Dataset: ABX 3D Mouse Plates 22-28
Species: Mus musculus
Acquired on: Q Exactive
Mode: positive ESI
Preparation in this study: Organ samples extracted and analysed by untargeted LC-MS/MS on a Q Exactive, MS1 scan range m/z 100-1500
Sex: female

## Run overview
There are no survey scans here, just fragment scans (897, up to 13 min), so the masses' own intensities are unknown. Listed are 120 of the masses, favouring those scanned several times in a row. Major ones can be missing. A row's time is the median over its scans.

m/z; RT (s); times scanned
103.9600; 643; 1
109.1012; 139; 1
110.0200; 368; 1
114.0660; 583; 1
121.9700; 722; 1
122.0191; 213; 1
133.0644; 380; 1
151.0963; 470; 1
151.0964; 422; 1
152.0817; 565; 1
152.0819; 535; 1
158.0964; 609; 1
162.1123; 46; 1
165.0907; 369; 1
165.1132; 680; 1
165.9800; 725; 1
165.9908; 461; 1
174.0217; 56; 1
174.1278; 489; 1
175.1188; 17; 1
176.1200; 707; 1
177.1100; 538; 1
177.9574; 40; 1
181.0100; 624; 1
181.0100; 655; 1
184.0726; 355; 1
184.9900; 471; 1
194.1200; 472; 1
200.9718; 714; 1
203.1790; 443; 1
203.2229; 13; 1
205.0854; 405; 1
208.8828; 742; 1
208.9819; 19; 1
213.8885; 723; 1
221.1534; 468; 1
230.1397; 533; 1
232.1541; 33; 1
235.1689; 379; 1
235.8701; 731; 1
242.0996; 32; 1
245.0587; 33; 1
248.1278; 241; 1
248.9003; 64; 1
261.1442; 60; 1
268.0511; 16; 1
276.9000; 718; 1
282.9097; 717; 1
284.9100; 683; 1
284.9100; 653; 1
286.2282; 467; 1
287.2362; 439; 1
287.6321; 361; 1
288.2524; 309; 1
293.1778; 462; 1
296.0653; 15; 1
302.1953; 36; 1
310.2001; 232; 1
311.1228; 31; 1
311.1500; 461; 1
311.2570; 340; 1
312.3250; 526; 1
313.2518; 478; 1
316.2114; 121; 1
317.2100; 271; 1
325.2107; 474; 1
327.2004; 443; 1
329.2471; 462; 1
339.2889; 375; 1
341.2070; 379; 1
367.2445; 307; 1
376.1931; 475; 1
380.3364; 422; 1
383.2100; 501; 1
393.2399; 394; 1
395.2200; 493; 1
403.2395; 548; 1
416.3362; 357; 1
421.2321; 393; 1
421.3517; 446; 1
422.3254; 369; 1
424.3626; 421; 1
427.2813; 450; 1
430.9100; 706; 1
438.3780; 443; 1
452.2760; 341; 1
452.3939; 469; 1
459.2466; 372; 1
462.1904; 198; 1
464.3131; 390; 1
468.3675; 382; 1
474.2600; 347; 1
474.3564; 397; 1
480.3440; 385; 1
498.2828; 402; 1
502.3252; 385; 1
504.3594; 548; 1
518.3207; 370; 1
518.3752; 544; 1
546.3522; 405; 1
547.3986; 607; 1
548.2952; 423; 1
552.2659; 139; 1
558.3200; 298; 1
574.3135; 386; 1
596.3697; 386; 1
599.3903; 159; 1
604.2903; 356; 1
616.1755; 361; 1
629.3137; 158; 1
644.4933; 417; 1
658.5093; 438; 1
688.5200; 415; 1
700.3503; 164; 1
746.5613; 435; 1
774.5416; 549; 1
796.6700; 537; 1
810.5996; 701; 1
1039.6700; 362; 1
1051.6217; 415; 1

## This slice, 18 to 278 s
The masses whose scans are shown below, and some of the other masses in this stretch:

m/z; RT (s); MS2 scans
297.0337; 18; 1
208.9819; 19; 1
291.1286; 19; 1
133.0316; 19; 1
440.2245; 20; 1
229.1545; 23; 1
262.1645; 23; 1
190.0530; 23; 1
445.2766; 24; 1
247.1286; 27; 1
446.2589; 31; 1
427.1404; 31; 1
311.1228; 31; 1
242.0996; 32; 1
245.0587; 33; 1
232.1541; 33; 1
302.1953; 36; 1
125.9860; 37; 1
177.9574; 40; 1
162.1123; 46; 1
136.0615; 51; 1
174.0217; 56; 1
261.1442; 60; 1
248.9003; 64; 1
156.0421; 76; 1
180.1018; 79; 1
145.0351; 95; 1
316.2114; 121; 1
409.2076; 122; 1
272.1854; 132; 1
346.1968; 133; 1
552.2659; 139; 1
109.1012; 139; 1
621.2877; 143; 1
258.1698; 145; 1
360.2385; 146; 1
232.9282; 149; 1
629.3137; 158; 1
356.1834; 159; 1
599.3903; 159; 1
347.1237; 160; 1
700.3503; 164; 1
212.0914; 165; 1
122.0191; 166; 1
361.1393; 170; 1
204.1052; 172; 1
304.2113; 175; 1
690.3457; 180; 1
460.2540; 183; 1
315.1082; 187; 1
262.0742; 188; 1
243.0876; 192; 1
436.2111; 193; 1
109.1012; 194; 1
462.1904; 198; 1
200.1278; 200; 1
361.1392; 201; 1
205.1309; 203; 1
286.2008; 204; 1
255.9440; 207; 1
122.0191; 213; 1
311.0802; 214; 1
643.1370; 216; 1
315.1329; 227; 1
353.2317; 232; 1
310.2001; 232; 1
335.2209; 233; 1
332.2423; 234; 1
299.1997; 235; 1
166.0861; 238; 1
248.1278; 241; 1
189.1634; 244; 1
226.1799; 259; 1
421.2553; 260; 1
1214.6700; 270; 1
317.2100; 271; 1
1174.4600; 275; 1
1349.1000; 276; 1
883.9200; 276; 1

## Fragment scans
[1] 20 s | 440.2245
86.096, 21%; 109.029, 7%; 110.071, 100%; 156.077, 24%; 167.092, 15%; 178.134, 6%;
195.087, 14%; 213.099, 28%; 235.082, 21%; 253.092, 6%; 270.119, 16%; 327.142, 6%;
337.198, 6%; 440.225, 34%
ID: Assigned product ions: 213.099 C8H13N4O3+, 156.077 C6H10N3O2+, 110.071 C5H8N3+. C18H30N7O6+; most likely C18H29N7O6 as [M+H]+. No structure assigned. Class: Polypeptides.

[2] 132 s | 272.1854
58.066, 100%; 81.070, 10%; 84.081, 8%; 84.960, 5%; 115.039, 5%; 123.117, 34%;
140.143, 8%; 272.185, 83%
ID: Assigned product ions: 123.117 C9H15+, 84.081 C5H10N+, 81.070 C6H9+, 58.066 C3H8N+. C14H26NO4+; most likely C14H25NO4 as [M+H]+. No structure assigned. Class: Fatty Acyls.
Chance of each structure for C14H25NO4 [M+H]+: COC(=O)CCC(=O)OC1CC(C)(C)NC(C)(C)C1 (25%); CC1(C)CC(OC(=O)CCCC(=O)O)CC(C)(C)N1 (23%); CC(CC(=O)OC1CC(C)(C)NC(C)(C)C1)C(=O)O (4%); something else (48%)

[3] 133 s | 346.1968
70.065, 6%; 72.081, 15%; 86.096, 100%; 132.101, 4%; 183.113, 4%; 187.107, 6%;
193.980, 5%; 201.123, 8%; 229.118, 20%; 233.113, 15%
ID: Assigned product ions: 233.113 C9H17N2O5+, 229.118 C10H17N2O4+, 86.096 C5H12N+. C15H28N3O6+; most likely C15H27N3O6 as [M+H]+. No structure assigned. Class: Polypeptides.
Chance of each structure for C15H27N3O6 [M+H]+: Ile-Asp-Val, CCC(C)C(N)C(=O)NC(CC(=O)O)C(=O)NC(C(=O)O)C(C)C (48%); Leu-Asp-Val, CC(C)CC(N)C(=O)NC(CC(=O)O)C(=O)NC(C(=O)O)C(C)C (17%); something else (35%)

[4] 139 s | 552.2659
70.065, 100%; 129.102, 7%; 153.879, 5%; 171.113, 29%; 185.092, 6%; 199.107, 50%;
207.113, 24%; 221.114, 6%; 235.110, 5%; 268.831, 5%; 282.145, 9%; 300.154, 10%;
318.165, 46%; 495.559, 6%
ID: Assigned product ions: 318.165 C13H24N3O6+, 199.107 C9H15N2O3+, 70.065 C4H8N+. C25H38N5O9+; most likely C25H37N5O9 as [M+H]+. No structure assigned.
Chance of each structure for C25H37N5O9 [M+H]+: CC(O)C(NC(=O)C(NC(=O)C1CCCN1C(=O)C(Cc1ccccc1)NC(=O)C(N)CO)C(C)O)C(=O)O (in silico) (20%); something else (80%)

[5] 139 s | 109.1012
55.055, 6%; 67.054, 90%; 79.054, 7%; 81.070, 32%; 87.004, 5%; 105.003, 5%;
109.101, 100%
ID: Assigned product ions: 81.070 C6H9+, 79.054 C6H7+, 67.054 C5H7+, 55.055 C4H7+. Ion formula C8H13+; adduct and structure open.

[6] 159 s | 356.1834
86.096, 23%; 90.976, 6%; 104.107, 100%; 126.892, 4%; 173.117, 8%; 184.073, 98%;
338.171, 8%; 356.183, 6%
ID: Assigned ions: 184.073 C5H15NO4P+, 104.107 C5H14NO+. Likely the lipid LPC 6:0 (C14H30NO7P, [M+H]+).

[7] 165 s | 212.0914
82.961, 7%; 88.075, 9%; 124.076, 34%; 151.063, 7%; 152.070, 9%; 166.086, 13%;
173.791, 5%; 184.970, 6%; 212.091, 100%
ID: Assigned ions: 166.086 C9H12NO2+, 152.070 C8H10NO2+, 124.076 C7H10NO+, 88.075 C4H10NO+. Ion formula C10H14NO4+; adduct and structure open.
Chance of each structure for C10H13NO4 [M+H]+: Farinomalein, CC(C)C1=CC(=O)N(CCC(=O)O)C1=O (18%); COC1=CC(C(=O)CO)=CN(C)C12CO2 (in silico) (6%); something else (76%)

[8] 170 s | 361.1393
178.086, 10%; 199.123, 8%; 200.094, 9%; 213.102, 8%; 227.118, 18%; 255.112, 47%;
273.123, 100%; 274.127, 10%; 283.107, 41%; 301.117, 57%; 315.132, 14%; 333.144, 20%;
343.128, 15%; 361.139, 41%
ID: Peaks explained: 301.117 C16H17N2O4+, 283.107 C16H15N2O3+, 273.123 C15H17N2O3+, 255.112 C15H15N2O2+. C18H21N2O6+; most likely C18H20N2O6 as [M+H]+. No structure assigned.
Chance of each structure for C18H20N2O6 [M+H]+: CC1=C(CCC(=O)O)C(=Cc2[nH]c(C=O)c(C)c2CCC(=O)O)NC1=O (in silico) (9%); Cc1c(-c2[nH]c(C=O)c(CCC(=O)O)c2C)[nH]c(C=O)c1CCC(=O)O (in silico) (3%); Cc1c(C=O)[nH]c(-c2[nH]c(C=O)c(C)c2CCC(=O)O)c1CCC(=O)O (in silico) (3%); something else (85%)

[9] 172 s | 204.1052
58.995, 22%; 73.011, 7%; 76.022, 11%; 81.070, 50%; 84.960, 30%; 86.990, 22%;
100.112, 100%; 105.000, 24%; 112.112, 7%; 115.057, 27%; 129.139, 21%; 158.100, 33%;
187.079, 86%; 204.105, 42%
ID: Peaks explained: 187.079 C9H15O2S+, 100.112 C6H14N+. C9H18NO2S+; most likely C9H17NO2S as [M+H]+. No structure assigned.
Chance of each structure for C9H17NO2S [M+H]+: 2-pentyl-1,3-thiazolidine-4-carboxylic acid, CCCCCC1NC(C(=O)O)CS1 (27%); 2-pentan-2-yl-1,3-thiazolidine-4-carboxylic acid, CCCC(C)C1NC(C(=O)O)CS1 (12%); CC(C)CCC1NC(C(=O)O)CS1 (in silico) (4%); CCC(C)CC1NC(C(=O)O)CS1 (in silico) (3%); something else (54%)

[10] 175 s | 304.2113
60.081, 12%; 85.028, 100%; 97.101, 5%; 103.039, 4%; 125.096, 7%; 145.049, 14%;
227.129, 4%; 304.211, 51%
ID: Assigned ions: 145.049 C6H9O4+, 85.028 C4H5O2+, 60.081 C3H10N+. acylcarnitine; CAR 8:0;O; C15H29NO5; [M+H]+.

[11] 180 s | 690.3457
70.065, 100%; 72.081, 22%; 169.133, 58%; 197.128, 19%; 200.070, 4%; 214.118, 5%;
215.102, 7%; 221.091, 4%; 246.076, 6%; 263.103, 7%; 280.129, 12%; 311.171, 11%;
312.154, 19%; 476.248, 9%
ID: Assigned ions: 169.133 C9H17N2O+, 70.065 C4H8N+. C32H48N7O10+; most likely C32H47N7O10 as [M+H]+. No structure assigned.
Chance of each structure for C32H47N7O10 [M+H]+: CC(C)C(N)C(=O)NC(CC(=O)O)C(=O)N1CCCC1C(=O)NC(C(=O)NC(CC(N)=O)C(=O)NC(Cc1ccccc1)C(=O)O)C(C)C (in silico) (21%); something else (79%)

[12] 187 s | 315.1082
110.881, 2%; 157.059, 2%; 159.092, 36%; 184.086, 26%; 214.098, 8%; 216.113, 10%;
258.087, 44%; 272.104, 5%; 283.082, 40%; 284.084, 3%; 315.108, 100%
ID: Assigned ions: 283.082 C14H11N4O3+, 258.087 C13H12N3O3+. C15H15N4O4+; most likely C15H14N4O4 as [M+H]+. No structure assigned.

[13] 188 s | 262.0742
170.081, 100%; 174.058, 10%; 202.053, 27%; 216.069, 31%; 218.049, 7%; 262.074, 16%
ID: Assigned ions: 216.069 C9H14NO3S+, 202.053 C8H12NO3S+, 170.081 C8H12NO3+. Tentative composition C10H16NO5S+.

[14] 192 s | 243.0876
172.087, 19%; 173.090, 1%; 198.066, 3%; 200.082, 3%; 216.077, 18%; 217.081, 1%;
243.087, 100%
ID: Fragments: 216.077 C11H10N3O2+, 200.082 C11H10N3O+, 198.066 C11H8N3O+, 172.087 C10H10N3+. lumichrome, Cc1cc2nc3[nH]c(=O)[nH]c(=O)c3nc2cc1C; C12H10N4O2, [M+H]+. No standard was run.
Chance of each structure for C12H10N4O2 [M+H]+: lumichrome, Cc1cc2nc3[nH]c(=O)[nH]c(=O)c3nc2cc1C (95%); something else (5%)

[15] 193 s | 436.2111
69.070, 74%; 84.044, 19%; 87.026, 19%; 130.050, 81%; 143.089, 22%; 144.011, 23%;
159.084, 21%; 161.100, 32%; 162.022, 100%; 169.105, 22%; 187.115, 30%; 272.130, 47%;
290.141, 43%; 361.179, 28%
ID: Fragment formulas: 162.022 C5H8NO3S+, 130.050 C5H8NO3+. C18H34N3O7S+; most likely C18H33N3O7S as [M+H]+. No structure assigned.

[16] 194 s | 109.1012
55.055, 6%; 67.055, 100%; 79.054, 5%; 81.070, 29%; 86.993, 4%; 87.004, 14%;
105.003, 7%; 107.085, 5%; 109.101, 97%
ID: Peaks explained: 81.070 C6H9+, 79.054 C6H7+, 67.055 C5H7+, 55.055 C4H7+. Ion formula C8H13+; adduct and structure open.

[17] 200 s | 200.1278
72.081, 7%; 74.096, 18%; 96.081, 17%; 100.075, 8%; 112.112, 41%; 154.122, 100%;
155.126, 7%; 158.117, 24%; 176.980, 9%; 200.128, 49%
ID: C10H18NO3+; most likely C10H17NO3 as [M+H]+. No structure assigned.
Chance of each structure for C10H17NO3 [M+H]+: CC(=O)CC(C)=NC(C(=O)O)C(C)C (in silico) (15%); something else (85%)

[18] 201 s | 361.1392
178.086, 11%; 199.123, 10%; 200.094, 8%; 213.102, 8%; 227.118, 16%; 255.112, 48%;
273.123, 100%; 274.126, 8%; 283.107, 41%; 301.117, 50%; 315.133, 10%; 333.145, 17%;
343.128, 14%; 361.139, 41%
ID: Assigned product ions: 301.117 C16H17N2O4+, 273.123 C15H17N2O3+. C18H21N2O6+; most likely C18H20N2O6 as [M+H]+. No structure assigned.
Chance of each structure for C18H20N2O6 [M+H]+: CC1=C(CCC(=O)O)C(=Cc2[nH]c(C=O)c(C)c2CCC(=O)O)NC1=O (in silico) (9%); Cc1c(-c2[nH]c(C=O)c(CCC(=O)O)c2C)[nH]c(C=O)c1CCC(=O)O (in silico) (3%); Cc1c(C=O)[nH]c(-c2[nH]c(C=O)c(C)c2CCC(=O)O)c1CCC(=O)O (in silico) (3%); something else (85%)

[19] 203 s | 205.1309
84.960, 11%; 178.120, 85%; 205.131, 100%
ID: Ion formula C10H18N2NaO+; adduct and structure open.

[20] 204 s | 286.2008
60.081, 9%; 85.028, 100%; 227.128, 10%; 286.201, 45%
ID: Assigned product ions: 227.128 C12H19O4+, 85.028 C4H5O2+, 60.081 C3H10N+. [M+H]+ of CAR 8:1, C15H27NO4 (rule-based lipid annotation).

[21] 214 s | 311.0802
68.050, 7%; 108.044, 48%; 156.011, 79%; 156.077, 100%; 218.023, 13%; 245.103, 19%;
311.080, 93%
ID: Fragments: 245.103 C12H13N4O2+, 156.077 C6H10N3O2+, 156.011 C6H6NO2S+, 108.044 C6H6NO+. Level 2: Sulfadimethoxine | C12H14N4O4S | [M+H]+ | c1cc(N)ccc1S(=O)(=O)Nc1cc(OC)nc(OC)n1

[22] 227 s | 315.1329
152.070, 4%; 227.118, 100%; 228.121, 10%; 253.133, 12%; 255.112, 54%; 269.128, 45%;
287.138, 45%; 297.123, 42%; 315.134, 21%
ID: Fragments: 287.138 C16H19N2O3+, 269.128 C16H17N2O2+, 255.112 C15H15N2O2+, 227.118 C14H15N2O+. C17H19N2O4+; most likely C17H18N2O4 as [M+H]+. No structure assigned.
Chance of each structure for C17H18N2O4 [M+H]+: C=CC1=C(C)C(=O)NC1=Cc1[nH]c(C=O)c(CCC(=O)O)c1C (23%); C=CC1=C(C)C(=Cc2[nH]c(C=O)c(CCC(=O)O)c2C)NC1=O (6%); something else (71%)

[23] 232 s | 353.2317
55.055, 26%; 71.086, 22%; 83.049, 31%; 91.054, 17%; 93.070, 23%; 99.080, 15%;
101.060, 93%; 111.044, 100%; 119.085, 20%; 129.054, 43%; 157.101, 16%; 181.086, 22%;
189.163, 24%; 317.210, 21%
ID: Assigned product ions: 111.044 C6H7O2+, 101.060 C5H9O2+. Ion formula C20H33O5+; adduct and structure open.

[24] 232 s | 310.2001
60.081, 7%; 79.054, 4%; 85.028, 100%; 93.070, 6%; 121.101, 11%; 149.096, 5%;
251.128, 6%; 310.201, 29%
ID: Assigned product ions: 121.101 C9H13+, 85.028 C4H5O2+, 60.081 C3H10N+. Lipid: CAR 10:3 (C17H27NO4, [M+H]+). Double-bond position and branching are not determined.

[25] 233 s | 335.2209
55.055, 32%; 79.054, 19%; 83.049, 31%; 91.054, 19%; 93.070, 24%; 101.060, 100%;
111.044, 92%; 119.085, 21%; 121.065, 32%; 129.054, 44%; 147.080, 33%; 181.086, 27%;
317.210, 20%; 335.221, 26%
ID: Fragments: 111.044 C6H7O2+, 101.060 C5H9O2+. Level 3: related to the [M+H]+ ion of a known compound, CCC=CCC(O)C=CC1C(O)CC2OC(=CCCCC(=O)O)CC21, with -O (-15.9949 Da). So [M+H]+ of C20H30O4. The formula is firmer than the structure.

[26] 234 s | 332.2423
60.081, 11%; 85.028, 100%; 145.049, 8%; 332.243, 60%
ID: [M+H]+ of CAR 10:0;O, C17H33NO5 (rule-based lipid annotation).

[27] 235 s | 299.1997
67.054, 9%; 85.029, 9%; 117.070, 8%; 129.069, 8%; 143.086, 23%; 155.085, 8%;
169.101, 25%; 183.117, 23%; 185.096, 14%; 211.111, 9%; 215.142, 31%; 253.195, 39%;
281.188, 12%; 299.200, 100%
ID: Appears at about the same time as scan 25, and together they fit one molecule, C20H30O4, as [M+H]+ there and [M+H-2H2O]+ here. So this ion is probably C20H27O2+.

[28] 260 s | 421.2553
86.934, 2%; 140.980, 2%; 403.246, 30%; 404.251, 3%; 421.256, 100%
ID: Ion formula C22H38NaO6+; adduct and structure open.
Chance of each structure for C22H38O6 [M+Na]+: CCCCCCOCC(O)C=CC1C(O)CC(O)C1CC=CCCCC(=O)O (16%); something else (84%)

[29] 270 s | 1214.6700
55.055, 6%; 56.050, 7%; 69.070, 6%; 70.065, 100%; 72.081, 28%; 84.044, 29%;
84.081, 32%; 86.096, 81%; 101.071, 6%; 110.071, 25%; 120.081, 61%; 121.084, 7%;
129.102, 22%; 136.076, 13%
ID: Small ions: 120.081 C8H10N+, 86.096 C5H12N+, 84.081 C5H10N+, 84.044 C4H6NO+, 70.065 C4H8N+. No formula scored well. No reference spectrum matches.

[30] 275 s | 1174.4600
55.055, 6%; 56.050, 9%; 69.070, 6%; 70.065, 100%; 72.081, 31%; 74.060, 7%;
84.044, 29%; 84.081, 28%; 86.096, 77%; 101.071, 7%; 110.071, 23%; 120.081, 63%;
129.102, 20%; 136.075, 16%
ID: Small ions: 120.081 C8H10N+, 86.096 C5H12N+, 84.044 C4H6NO+, 72.081 C4H10N+, 70.065 C4H8N+. No formula scored well. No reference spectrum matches.

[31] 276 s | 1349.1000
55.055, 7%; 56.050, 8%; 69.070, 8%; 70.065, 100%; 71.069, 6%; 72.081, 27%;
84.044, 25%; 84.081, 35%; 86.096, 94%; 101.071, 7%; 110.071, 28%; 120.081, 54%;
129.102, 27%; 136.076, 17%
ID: Small ions: 120.081 C8H10N+, 110.071 C5H8N3+, 86.096 C5H12N+, 84.081 C5H10N+, 70.065 C4H8N+. No formula scored well. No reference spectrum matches.

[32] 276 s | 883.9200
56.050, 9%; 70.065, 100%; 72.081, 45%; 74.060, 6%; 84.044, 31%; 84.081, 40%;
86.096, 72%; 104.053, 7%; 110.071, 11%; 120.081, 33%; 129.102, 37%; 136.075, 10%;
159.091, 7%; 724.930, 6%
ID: Small ions: 129.102 C6H13N2O+, 86.096 C5H12N+, 84.081 C5H10N+, 72.081 C4H10N+, 70.065 C4H8N+. No formula scored well. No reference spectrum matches.

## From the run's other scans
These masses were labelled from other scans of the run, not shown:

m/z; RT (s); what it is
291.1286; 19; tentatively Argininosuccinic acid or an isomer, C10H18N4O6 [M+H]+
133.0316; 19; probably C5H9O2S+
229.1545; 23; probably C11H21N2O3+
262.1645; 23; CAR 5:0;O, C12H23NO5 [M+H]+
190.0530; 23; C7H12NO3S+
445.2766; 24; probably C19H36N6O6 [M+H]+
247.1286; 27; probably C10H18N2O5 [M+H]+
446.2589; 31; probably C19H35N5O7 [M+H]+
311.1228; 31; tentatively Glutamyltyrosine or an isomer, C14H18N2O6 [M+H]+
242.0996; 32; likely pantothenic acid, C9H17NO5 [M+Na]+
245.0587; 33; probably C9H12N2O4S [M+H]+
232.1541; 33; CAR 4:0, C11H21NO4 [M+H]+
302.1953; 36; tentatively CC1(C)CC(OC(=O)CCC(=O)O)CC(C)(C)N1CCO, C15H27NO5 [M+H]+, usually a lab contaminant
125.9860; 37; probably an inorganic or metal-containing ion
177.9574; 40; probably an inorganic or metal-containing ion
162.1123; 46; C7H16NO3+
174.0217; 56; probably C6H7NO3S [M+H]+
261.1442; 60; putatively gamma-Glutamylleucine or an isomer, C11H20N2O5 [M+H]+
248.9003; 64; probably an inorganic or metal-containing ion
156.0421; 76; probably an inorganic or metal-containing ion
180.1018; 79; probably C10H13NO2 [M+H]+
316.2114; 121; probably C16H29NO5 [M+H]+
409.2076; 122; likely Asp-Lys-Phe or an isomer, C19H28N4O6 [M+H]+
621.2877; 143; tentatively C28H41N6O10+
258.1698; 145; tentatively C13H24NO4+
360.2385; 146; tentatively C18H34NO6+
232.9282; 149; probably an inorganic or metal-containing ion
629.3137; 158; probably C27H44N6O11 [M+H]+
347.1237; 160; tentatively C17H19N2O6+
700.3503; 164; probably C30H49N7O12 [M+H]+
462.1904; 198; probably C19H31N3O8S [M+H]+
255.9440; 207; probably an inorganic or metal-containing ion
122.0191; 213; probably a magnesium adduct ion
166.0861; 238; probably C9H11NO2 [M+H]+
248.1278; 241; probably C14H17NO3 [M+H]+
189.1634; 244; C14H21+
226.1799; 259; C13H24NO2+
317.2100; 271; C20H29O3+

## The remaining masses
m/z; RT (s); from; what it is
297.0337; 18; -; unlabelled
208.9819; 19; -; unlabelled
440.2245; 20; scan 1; probably C18H29N7O6 [M+H]+
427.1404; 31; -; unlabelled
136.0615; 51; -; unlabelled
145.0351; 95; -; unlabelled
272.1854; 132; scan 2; probably C14H25NO4 [M+H]+
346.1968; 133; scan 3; probably C15H27N3O6 [M+H]+
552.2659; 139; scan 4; probably C25H37N5O9 [M+H]+
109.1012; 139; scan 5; C8H13+
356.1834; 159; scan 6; likely LPC 6:0, C14H30NO7P [M+H]+
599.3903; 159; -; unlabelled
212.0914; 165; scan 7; C10H14NO4+
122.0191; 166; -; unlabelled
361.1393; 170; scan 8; probably C18H20N2O6 [M+H]+
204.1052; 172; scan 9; probably C9H17NO2S [M+H]+
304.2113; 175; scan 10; CAR 8:0;O, C15H29NO5 [M+H]+
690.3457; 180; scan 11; probably C32H47N7O10 [M+H]+
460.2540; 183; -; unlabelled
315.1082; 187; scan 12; probably C15H14N4O4 [M+H]+
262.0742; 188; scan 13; tentatively C10H16NO5S+
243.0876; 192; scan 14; lumichrome, C12H10N4O2 [M+H]+
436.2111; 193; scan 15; probably C18H33N3O7S [M+H]+
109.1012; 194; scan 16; C8H13+
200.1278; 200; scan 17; probably C10H17NO3 [M+H]+
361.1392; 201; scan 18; probably C18H20N2O6 [M+H]+
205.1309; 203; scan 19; C10H18N2NaO+
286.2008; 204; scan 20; CAR 8:1, C15H27NO4 [M+H]+
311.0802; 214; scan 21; putatively Sulfadimethoxine, C12H14N4O4S [M+H]+, often an added standard
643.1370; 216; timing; probably [2M+Na]+ of the molecule that gives 311.0802 (putatively Sulfadimethoxine), often an added standard
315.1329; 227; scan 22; probably C17H18N2O4 [M+H]+
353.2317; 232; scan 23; C20H33O5+
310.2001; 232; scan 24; CAR 10:3, C17H27NO4 [M+H]+
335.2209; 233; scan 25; probably C20H30O4 [M+H]+
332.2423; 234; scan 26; CAR 10:0;O, C17H33NO5 [M+H]+
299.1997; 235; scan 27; C20H27O2+
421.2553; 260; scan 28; C22H38NaO6+
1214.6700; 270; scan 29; unlabelled
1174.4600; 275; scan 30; unlabelled
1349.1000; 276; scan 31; unlabelled
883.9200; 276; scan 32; unlabelled

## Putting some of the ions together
- At 214 s, 2 masses probably come from one molecule, putatively Sulfadimethoxine (C12H14N4O4S), often an added standard: 311.0802 [M+H]+ and 643.1370 [2M+Na]+.